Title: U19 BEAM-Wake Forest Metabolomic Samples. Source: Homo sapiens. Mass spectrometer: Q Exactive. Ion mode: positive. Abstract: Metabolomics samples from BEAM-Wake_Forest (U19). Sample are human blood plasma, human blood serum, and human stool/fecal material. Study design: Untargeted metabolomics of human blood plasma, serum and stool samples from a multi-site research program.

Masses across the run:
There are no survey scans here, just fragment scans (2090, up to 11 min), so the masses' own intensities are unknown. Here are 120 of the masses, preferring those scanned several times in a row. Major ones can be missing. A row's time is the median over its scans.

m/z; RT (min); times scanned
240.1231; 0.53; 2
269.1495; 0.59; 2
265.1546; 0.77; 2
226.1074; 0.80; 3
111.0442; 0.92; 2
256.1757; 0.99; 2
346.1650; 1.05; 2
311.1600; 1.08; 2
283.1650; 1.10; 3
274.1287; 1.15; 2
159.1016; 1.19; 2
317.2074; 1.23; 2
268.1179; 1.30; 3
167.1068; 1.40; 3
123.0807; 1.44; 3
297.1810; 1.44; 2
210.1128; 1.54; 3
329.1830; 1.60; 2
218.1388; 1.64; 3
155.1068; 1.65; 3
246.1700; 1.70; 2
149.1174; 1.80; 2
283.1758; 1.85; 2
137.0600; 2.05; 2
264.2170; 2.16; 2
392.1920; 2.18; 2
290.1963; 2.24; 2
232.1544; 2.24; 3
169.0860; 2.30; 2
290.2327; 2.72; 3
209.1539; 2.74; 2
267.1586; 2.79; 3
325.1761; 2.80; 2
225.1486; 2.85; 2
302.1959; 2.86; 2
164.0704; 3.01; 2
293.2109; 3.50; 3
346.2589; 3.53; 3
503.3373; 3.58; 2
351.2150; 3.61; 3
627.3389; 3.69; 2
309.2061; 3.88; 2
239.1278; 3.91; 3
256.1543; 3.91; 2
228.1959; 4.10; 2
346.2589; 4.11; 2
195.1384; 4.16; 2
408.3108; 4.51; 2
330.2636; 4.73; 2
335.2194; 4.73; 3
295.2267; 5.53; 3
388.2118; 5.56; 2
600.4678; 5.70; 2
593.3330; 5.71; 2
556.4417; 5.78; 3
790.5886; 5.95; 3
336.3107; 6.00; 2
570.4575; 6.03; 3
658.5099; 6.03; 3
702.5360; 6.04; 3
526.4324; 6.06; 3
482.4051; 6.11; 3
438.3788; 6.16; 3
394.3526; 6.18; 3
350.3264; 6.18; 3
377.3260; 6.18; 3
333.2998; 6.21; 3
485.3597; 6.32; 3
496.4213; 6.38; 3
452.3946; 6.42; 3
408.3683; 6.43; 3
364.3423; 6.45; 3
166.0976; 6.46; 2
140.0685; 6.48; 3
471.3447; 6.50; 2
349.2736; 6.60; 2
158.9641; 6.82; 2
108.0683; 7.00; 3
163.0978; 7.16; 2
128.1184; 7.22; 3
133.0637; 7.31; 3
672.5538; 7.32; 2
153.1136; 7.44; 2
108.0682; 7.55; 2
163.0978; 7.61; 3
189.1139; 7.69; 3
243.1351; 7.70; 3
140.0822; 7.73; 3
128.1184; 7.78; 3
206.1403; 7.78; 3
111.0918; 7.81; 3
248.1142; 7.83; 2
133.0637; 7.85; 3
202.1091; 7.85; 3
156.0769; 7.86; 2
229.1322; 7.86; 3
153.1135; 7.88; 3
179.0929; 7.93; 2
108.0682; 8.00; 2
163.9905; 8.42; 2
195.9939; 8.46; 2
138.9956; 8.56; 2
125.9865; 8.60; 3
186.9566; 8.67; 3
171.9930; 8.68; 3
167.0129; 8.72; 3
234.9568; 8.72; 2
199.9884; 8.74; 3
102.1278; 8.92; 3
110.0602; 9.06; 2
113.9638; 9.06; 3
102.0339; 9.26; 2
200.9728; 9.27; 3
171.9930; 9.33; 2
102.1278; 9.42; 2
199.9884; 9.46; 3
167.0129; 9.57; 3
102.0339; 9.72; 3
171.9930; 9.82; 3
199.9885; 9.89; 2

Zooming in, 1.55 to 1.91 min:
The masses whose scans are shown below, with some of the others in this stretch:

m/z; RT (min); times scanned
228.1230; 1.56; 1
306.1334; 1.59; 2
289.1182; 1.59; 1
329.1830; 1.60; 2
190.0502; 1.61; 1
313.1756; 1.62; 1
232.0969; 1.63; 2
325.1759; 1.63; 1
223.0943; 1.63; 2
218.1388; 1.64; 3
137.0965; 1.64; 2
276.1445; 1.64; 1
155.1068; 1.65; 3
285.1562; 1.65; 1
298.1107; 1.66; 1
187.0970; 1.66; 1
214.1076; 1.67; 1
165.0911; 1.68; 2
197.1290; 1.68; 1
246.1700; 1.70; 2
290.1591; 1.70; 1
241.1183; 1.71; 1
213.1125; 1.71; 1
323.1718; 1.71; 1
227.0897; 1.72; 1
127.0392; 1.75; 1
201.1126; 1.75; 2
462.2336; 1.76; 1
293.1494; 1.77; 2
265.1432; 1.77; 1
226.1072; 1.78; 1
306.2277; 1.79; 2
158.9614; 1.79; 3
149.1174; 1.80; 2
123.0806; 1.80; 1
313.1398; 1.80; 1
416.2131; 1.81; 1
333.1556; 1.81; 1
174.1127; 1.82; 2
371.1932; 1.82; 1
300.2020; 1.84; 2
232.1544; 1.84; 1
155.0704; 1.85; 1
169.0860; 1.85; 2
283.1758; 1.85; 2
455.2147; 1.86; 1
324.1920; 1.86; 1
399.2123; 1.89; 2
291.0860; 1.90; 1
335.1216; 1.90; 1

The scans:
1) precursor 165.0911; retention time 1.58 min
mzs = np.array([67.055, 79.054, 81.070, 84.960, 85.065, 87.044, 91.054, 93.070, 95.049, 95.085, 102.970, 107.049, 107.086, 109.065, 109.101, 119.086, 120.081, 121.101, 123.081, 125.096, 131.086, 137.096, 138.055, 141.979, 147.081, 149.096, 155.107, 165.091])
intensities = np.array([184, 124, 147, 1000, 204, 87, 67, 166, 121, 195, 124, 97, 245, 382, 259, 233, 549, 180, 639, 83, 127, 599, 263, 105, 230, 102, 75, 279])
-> Precursor loses H2O to 147.081, CO to 137.096, C2H2O to 123.081, CH2O2 to 119.086. By mass alone: 149.096 C10H13O+, 137.096 C9H13O+, 131.086 C10H11+, 125.096 C8H13O+, 123.081 C8H11O+, 121.101 C9H13+, 120.081 C8H10N+, 119.086 C9H11+, 109.101 C8H13+, 109.065 C7H9O+, 107.086 C8H11+, 107.049 C7H7O+, 95.085 C7H11+, 95.049 C6H7O+, 93.070 C7H9+, 91.054 C7H7+, 87.044 C4H7O2+, 85.065 C5H9O+, 81.070 C6H9+, 79.054 C6H7+, 67.055 C5H7+. Often a marker: 120.081 (phenylalanine immonium); isomers are possible.

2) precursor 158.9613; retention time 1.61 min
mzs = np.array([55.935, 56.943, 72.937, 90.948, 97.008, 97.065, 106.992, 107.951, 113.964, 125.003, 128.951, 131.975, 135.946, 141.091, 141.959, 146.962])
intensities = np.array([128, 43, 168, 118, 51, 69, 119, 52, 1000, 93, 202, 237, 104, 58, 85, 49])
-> Reads as salt cluster ion.

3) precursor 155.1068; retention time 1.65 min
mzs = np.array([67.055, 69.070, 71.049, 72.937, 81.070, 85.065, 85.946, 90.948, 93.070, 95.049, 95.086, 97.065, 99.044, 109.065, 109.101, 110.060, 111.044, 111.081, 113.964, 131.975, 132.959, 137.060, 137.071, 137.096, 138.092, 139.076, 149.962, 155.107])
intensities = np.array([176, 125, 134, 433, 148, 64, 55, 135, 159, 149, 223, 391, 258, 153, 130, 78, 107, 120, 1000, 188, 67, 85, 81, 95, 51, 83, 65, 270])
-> Composition C9H15O2+; not identified further. Possibly formed in the source.
Peak formulas, by exact mass:
  67.055 C5H7+
  69.070 C5H9+
  71.049 C4H7O+
  81.070 C6H9+
  85.065 C5H9O+
  93.070 C7H9+
  95.049 C6H7O+
  95.086 C7H11+
  97.065 C6H9O+
  99.044 C5H7O2+
  109.065 C7H9O+
  109.101 C8H13+
  111.044 C6H7O2+
  111.081 C7H11O+
  137.096 C9H13O+
  139.076 C8H11O2+
  155.107 C9H15O2+ precursor

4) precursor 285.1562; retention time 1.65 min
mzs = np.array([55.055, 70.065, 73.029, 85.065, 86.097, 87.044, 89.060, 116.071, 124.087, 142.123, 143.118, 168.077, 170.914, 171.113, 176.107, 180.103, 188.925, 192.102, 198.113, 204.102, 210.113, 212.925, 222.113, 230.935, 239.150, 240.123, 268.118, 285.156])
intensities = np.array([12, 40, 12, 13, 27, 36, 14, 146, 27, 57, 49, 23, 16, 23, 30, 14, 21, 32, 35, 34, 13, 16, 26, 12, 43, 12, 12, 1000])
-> Best ion formula, uncertain: C12H21N4O4+. A better scan would help confirm this.
Peak formulas, by exact mass:
  55.055 C4H7+
  70.065 C4H8N+
  73.029 C3H5O2+
  85.065 C5H9O+
  86.097 C5H12N+
  87.044 C4H7O2+
  89.060 C4H9O2+
  116.071 C5H10NO2+
  124.087 C6H10N3+
  142.123 C8H16NO+
  143.118 C7H15N2O+
  168.077 C7H10N3O2+
  171.113 C8H15N2O2+
  176.107 C11H14NO+
  180.103 C10H14NO2+
  192.102 C11H14NO2+
  198.113 C10H16NO3+
  210.113 C11H16NO3+
  239.150 C11H19N4O2+
  285.156 C12H21N4O4+ precursor

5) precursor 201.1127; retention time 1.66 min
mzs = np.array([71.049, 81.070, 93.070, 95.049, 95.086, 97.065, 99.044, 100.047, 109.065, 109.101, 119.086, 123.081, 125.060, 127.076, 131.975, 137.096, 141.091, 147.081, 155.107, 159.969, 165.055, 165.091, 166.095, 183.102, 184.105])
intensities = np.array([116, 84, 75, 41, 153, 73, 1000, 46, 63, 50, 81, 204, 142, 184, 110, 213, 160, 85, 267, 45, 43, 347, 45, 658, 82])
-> Ion C10H17O4+, likely [M+H]+ of C10H16O4; structure open.
Chance of each structure for C10H16O4 [M+H]+:
  6,9-dioxo-decanoic acid, CC(=O)CCC(=O)CCCCC(=O)O, p=0.31
  not listed, p=0.69
Peak formulas, by exact mass:
  71.049 C4H7O+
  81.070 C6H9+
  93.070 C7H9+
  95.049 C6H7O+
  95.086 C7H11+
  97.065 C6H9O+
  99.044 C5H7O2+
  109.065 C7H9O+
  109.101 C8H13+
  119.086 C9H11+
  123.081 C8H11O+
  125.060 C7H9O2+
  127.076 C7H11O2+
  137.096 C9H13O+
  141.091 C8H13O2+
  147.081 C10H11O+
  155.107 C9H15O2+
  165.091 C10H13O2+
  183.102 C10H15O3+

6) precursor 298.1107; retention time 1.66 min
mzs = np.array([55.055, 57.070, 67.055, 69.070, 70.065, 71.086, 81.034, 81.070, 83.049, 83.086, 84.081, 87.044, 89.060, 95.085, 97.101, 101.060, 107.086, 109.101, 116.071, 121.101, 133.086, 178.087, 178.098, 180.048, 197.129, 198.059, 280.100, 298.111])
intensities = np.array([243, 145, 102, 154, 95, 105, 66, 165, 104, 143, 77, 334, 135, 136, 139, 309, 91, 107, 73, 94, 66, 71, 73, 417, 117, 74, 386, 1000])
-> Ion C14H20NO4S+, likely [M+H]+ of C14H19NO4S; structure open.
Peak formulas, by exact mass:
  55.055 C4H7+
  57.070 C4H9+
  67.055 C5H7+
  69.070 C5H9+
  70.065 C4H8N+
  71.086 C5H11+
  81.034 C5H5O+
  81.070 C6H9+
  83.049 C5H7O+
  83.086 C6H11+
  84.081 C5H10N+
  87.044 C4H7O2+
  95.085 C7H11+
  97.101 C7H13+
  101.060 C5H9O2+
  107.086 C8H11+
  109.101 C8H13+
  116.071 C5H10NO2+
  121.101 C9H13+
  178.087 C10H12NO2+
  180.048 C9H10NOS+
  198.059 C9H12NO2S+
  280.100 C14H18NO3S+
  298.111 C14H20NO4S+ precursor

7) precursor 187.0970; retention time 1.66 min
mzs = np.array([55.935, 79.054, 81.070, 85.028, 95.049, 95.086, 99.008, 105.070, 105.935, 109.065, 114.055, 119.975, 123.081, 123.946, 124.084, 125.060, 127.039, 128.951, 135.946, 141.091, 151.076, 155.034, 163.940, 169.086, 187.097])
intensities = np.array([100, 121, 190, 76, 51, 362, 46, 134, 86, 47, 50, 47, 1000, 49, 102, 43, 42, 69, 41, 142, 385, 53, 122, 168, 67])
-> Ion C9H15O4+, likely [M+H]+ of C9H14O4; structure open.
Peak formulas, by exact mass:
  79.054 C6H7+
  81.070 C6H9+
  85.028 C4H5O2+
  95.049 C6H7O+
  95.086 C7H11+
  99.008 C4H3O3+
  105.070 C8H9+
  109.065 C7H9O+
  123.081 C8H11O+
  125.060 C7H9O2+
  127.039 C6H7O3+
  141.091 C8H13O2+
  151.076 C9H11O2+
  169.086 C9H13O3+
  187.097 C9H15O4+ precursor

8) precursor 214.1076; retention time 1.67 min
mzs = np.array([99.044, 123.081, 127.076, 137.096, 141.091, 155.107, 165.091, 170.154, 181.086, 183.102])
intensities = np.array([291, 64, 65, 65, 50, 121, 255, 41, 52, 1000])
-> Composition C10H16NO4+; not identified further.

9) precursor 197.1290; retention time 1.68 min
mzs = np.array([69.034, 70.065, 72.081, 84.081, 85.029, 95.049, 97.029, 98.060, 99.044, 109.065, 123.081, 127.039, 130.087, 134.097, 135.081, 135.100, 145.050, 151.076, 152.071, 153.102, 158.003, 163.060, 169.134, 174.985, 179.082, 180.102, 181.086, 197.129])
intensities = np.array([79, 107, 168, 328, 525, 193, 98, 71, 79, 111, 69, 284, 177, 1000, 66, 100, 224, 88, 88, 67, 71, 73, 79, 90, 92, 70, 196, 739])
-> Candidate ion formulas, none certain: C10H17N2O2+ 0.49. By mass alone: 169.134 C9H17N2O+, 153.102 C8H13N2O+, 152.071 C8H10NO2+, 151.076 C9H11O2+, 135.081 C9H11O+, 134.097 C9H12N+, 130.087 C6H12NO2+, 123.081 C8H11O+, 109.065 C7H9O+, 99.044 C5H7O2+, 98.060 C5H8NO+, 97.029 C5H5O2+, 95.049 C6H7O+, 85.029 C4H5O2+, 84.081 C5H10N+, 72.081 C4H10N+, 70.065 C4H8N+, 69.034 C4H5O+. Often a marker: 84.081 (lysine or pipecolate immonium); isomers are possible.

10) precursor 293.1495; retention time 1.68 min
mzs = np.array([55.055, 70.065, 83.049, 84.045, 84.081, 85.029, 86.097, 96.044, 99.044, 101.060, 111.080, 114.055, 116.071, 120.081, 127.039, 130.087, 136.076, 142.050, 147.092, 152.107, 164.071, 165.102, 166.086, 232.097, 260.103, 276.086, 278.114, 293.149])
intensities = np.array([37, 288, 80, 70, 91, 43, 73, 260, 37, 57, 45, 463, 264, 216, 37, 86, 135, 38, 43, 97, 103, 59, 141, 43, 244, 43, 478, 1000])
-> Best ion formula, uncertain: C15H21N2O4+. A better scan would help confirm this.
Peak formulas, by exact mass:
  55.055 C4H7+
  70.065 C4H8N+
  83.049 C5H7O+
  84.045 C4H6NO+
  84.081 C5H10N+
  85.029 C4H5O2+
  86.097 C5H12N+
  96.044 C5H6NO+
  99.044 C5H7O2+
  101.060 C5H9O2+
  111.080 C7H11O+
  114.055 C5H8NO2+
  116.071 C5H10NO2+
  120.081 C8H10N+
  127.039 C6H7O3+
  130.087 C6H12NO2+
  136.076 C8H10NO+
  142.050 C6H8NO3+
  147.092 C9H11N2+
  152.107 C9H14NO+
  164.071 C9H10NO2+
  165.102 C9H13N2O+
  166.086 C9H12NO2+
  232.097 C13H14NO3+
  293.149 C15H21N2O4+ precursor

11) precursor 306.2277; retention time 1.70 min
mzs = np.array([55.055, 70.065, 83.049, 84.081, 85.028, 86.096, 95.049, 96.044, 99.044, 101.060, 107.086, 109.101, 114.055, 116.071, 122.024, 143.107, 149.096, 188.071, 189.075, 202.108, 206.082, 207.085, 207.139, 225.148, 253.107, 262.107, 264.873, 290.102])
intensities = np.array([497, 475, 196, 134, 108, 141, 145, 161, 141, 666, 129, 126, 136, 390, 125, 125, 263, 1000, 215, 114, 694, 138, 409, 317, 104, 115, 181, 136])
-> Best ion formula, uncertain: C15H32NO5+. A better scan would help confirm this.
Peak formulas, by exact mass:
  55.055 C4H7+
  83.049 C5H7O+
  85.028 C4H5O2+
  95.049 C6H7O+
  99.044 C5H7O2+
  101.060 C5H9O2+
  107.086 C8H11+
  109.101 C8H13+
  143.107 C8H15O2+
  149.096 C10H13O+
  207.139 C13H19O2+
  225.148 C13H21O3+

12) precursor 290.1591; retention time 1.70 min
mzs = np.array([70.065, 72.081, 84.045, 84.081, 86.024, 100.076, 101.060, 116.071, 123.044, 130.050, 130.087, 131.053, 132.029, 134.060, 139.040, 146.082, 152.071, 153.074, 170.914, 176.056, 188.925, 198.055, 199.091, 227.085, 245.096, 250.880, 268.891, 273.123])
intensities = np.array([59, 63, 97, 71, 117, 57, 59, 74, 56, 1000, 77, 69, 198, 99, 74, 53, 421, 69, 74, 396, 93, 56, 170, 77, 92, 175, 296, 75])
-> Best ion formula, uncertain: C13H24NO6+.
Peak formulas, by exact mass:
  70.065 C4H8N+
  72.081 C4H10N+
  84.045 C4H6NO+
  84.081 C5H10N+
  86.024 C3H4NO2+
  100.076 C5H10NO+
  101.060 C5H9O2+
  116.071 C5H10NO2+
  123.044 C7H7O2+
  130.050 C5H8NO3+
  130.087 C6H12NO2+
  132.029 C4H6NO4+
  134.060 C8H8NO+
  139.040 C7H7O3+
  146.082 C6H12NO3+
  152.071 C8H10NO2+
  176.056 C6H10NO5+

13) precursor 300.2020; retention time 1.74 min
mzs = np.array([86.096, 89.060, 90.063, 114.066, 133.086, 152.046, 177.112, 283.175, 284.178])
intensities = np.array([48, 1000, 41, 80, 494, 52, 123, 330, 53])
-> [M+NH4]+ of C12H26O7, probably Hexaethylene glycol, OCCOCCOCCOCCOCCOCCO. Class: Organooxygen compounds.
Chance of each structure for C12H26O7 [M+NH4]+:
  Hexaethylene glycol, OCCOCCOCCOCCOCCOCCO, p=0.70
  not listed, p=0.30
Peak formulas, by exact mass:
  89.060 C4H9O2+ (piece *CCOCCO)
  133.086 C6H13O3+ (piece *CCOCCOCCO)
  283.175 C12H27O7+

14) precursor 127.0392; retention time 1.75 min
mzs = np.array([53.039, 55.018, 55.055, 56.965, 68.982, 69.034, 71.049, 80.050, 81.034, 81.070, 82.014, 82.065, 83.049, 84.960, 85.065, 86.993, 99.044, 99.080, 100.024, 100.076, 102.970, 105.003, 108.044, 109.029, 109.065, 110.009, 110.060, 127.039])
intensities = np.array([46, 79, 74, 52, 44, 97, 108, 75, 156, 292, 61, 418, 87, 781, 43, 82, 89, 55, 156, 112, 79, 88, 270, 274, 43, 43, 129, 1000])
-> Best ion formula, uncertain: C6H7O3+. A better scan would help confirm this. Much of the strong signal is not assigned to this ion.

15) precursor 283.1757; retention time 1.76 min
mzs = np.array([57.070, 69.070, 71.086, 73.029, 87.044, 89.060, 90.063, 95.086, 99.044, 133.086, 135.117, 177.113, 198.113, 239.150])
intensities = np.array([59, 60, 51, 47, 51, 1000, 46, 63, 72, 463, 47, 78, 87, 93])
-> [M+H]+ of C12H26O7, probably Hexaethylene glycol, OCCOCCOCCOCCOCCOCCO. Class: Organooxygen compounds.
Chance of each structure for C12H26O7 [M+H]+:
  Hexaethylene glycol, OCCOCCOCCOCCOCCOCCO, p=0.83
  not listed, p=0.17
Peak formulas, by exact mass:
  57.070 C4H9+
  69.070 C5H9+
  71.086 C5H11+
  73.029 C3H5O2+
  87.044 C4H7O2+
  89.060 C4H9O2+ (piece *CCOCCO)
  95.086 C7H11+
  99.044 C5H7O2+
  133.086 C6H13O3+ (piece *CCOCCOCCO)
  135.117 C10H15+
  177.113 C8H17O4+ (piece *CCOCCOCCOCCO)
  239.150 C10H23O6+

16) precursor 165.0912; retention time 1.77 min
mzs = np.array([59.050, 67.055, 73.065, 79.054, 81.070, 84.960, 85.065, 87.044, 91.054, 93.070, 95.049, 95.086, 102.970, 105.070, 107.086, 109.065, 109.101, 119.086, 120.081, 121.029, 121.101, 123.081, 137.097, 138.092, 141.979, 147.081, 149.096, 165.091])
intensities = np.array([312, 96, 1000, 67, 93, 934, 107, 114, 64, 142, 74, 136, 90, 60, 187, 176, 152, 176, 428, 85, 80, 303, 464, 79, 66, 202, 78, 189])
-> Comes out with scan 5, and together they fit one molecule, C10H16O4, as [M+H]+ there and [M+H-2H2O]+ here. From this scan alone: Precursor loses H2O to 147.081, CO to 137.097, C2H2O to 123.081, CH2O2 to 119.086. By mass alone: 149.096 C10H13O+, 137.097 C9H13O+, 123.081 C8H11O+, 121.101 C9H13+, 120.081 C8H10N+, 119.086 C9H11+, 109.101 C8H13+, 109.065 C7H9O+, 107.086 C8H11+, 105.070 C8H9+, 95.086 C7H11+, 95.049 C6H7O+, 93.070 C7H9+, 91.054 C7H7+, 87.044 C4H7O2+, 85.065 C5H9O+, 81.070 C6H9+, 79.054 C6H7+, 73.065 C4H9O+, 67.055 C5H7+, 59.050 C3H7O+. Often a marker: 120.081 (phenylalanine immonium); isomers are possible.

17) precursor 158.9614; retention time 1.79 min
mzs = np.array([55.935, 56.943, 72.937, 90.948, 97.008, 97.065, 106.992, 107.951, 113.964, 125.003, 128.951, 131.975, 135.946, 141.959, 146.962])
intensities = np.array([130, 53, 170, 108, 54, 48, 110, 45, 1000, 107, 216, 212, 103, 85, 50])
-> Reads as salt cluster ion.

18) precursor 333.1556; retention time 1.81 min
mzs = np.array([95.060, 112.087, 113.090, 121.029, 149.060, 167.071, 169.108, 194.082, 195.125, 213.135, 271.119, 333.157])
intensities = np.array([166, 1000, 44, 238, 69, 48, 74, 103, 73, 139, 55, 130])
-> Tentatively CC(O)C(NC(=O)c1ccccc1O)C(=O)NCCc1cnc[nH]1 (C16H20N4O4, [M+H]+).
Chance of each structure for C16H20N4O4 [M+H]+:
  CC(O)C(NC(=O)c1ccccc1O)C(=O)NCCc1cnc[nH]1, p=0.53
  not listed, p=0.47
Peak formulas, by exact mass:
  95.060 C5H7N2+
  112.087 C5H10N3+
  121.029 C7H5O2+
  149.060 C9H9O2+
  167.071 C9H11O3+
  169.108 C7H13N4O+
  194.082 C10H12NO3+
  195.125 C9H15N4O+
  213.135 C9H17N4O2+
  271.119 C14H15N4O2+
  333.157 C16H21N4O4+ precursor

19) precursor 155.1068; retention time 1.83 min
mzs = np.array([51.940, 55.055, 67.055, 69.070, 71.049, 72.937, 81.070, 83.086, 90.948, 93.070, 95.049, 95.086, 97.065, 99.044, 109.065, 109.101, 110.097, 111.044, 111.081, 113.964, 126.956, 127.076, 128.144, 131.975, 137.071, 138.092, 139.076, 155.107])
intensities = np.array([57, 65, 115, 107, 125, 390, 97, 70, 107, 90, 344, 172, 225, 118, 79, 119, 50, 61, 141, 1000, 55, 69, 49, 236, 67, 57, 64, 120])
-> Ion C9H15O2+, likely [M+H]+ of C9H14O2; structure open. Much of the strong signal is not assigned to this ion.

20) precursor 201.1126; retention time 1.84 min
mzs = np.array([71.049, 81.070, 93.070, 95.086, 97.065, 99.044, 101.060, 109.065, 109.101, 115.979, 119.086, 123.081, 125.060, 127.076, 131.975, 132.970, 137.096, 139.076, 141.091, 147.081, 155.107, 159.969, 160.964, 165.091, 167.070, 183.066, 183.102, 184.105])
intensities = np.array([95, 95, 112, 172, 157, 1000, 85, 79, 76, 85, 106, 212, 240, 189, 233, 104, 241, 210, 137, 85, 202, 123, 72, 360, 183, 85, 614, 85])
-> Ion C10H17O4+, likely [M+H]+ of C10H16O4; structure open.
Chance of each structure for C10H16O4 [M+H]+:
  6,9-dioxo-decanoic acid, CC(=O)CCC(=O)CCCCC(=O)O, p=0.31
  not listed, p=0.69
Peak formulas, by exact mass:
  71.049 C4H7O+
  81.070 C6H9+
  93.070 C7H9+
  95.086 C7H11+
  97.065 C6H9O+
  99.044 C5H7O2+
  101.060 C5H9O2+
  109.065 C7H9O+
  109.101 C8H13+
  119.086 C9H11+
  123.081 C8H11O+
  125.060 C7H9O2+
  127.076 C7H11O2+
  137.096 C9H13O+
  139.076 C8H11O2+
  141.091 C8H13O2+
  147.081 C10H11O+
  155.107 C9H15O2+
  165.091 C10H13O2+
  167.070 C9H11O3+
  183.102 C10H15O3+

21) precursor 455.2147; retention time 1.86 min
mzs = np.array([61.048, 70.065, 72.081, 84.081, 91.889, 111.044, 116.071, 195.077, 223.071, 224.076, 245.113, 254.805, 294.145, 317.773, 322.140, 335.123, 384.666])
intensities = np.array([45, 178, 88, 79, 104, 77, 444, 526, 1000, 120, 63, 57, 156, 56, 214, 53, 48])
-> By mass alone: 116.071 C5H10NO2+, 111.044 C6H7O2+, 84.081 C5H10N+, 72.081 C4H10N+, 70.065 C4H8N+. Often a marker: 70.065 (proline immonium); isomers are possible.

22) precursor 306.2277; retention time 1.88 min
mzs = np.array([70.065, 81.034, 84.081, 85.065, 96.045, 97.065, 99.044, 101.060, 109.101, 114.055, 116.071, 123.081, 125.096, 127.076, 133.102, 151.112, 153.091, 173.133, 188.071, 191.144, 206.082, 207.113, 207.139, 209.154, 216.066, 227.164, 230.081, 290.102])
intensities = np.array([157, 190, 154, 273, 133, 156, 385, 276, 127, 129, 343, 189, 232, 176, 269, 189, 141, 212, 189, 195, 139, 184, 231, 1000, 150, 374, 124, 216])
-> Composition C15H32NO5+; not identified further. A better scan would help confirm this.
Peak formulas, by exact mass:
  81.034 C5H5O+
  85.065 C5H9O+
  97.065 C6H9O+
  99.044 C5H7O2+
  101.060 C5H9O2+
  109.101 C8H13+
  123.081 C8H11O+
  125.096 C8H13O+
  127.076 C7H11O2+
  133.102 C10H13+
  151.112 C10H15O+
  153.091 C9H13O2+
  173.133 C13H17+
  191.144 C13H19O+
  207.139 C13H19O2+
  209.154 C13H21O2+
  227.164 C13H23O3+

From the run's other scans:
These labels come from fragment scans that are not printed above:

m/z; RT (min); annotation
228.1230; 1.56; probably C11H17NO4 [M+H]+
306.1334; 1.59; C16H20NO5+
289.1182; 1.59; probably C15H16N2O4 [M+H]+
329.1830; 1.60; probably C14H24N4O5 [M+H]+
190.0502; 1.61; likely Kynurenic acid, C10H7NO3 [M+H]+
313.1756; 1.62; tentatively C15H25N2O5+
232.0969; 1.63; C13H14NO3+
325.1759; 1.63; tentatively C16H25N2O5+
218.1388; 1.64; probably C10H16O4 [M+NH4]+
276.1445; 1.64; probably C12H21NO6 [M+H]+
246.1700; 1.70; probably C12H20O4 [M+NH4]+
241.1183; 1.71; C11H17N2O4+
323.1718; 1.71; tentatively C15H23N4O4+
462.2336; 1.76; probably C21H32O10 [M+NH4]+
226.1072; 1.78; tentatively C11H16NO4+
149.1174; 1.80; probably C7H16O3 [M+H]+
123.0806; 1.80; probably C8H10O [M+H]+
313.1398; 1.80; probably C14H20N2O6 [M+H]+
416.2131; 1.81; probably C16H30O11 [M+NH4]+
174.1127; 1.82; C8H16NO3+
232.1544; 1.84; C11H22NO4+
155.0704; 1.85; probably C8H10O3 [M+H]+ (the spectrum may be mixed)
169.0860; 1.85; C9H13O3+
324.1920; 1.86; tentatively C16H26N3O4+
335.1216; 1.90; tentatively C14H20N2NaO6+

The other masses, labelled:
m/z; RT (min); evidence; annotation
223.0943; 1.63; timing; probably [M+Na]+ of the molecule that gives 218.1388 (C10H16O4)
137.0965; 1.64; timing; probably [M+H-H2O]+ of the molecule that gives 155.1068 (C9H14O2)
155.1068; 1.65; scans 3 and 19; probably C9H14O2 [M+H]+ (the spectrum may be mixed)
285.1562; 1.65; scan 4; tentatively C12H21N4O4+
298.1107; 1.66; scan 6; probably C14H19NO4S [M+H]+
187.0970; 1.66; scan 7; probably C9H14O4 [M+H]+
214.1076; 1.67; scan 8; probably C10H16NO4+
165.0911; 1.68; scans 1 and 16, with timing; probably [M+H-2H2O]+ of the molecule that gives 201.1126 (C10H16O4)
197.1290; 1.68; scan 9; no label
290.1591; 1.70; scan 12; tentatively C13H24NO6+
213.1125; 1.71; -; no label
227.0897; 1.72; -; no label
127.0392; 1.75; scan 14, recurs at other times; tentatively C6H7O3+ (the spectrum may be mixed) (perhaps background, or a peak's tail)
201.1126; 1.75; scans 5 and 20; probably C10H16O4 [M+H]+
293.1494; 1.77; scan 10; tentatively C15H21N2O4+
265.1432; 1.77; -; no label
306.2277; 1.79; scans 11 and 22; tentatively C15H32NO5+
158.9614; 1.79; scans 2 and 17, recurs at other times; probably a salt cluster ion (perhaps background, or a peak's tail)
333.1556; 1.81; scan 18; tentatively CC(O)C(NC(=O)c1ccccc1O)C(=O)NCCc1cnc[nH]1, C16H20N4O4 [M+H]+
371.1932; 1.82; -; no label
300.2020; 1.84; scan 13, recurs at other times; likely Hexaethylene glycol, C12H26O7 [M+NH4]+, usually a lab contaminant (perhaps background, or a peak's tail)
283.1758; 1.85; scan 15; likely Hexaethylene glycol, C12H26O7 [M+H]+, usually a lab contaminant
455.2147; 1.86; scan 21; no label
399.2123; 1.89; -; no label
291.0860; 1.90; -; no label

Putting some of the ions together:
- At 1.64 min, 2 masses probably come from one molecule, C10H16O4: 218.1388 [M+NH4]+ and 223.0943 [M+Na]+.
- At 1.65 min, 2 masses probably come from one molecule, C9H14O2: 155.1068 [M+H]+ and 137.0965 [M+H-H2O]+.
- At 1.75 min, 2 masses probably come from one molecule, C10H16O4: 201.1126 [M+H]+ and 165.0911 [M+H-2H2O]+.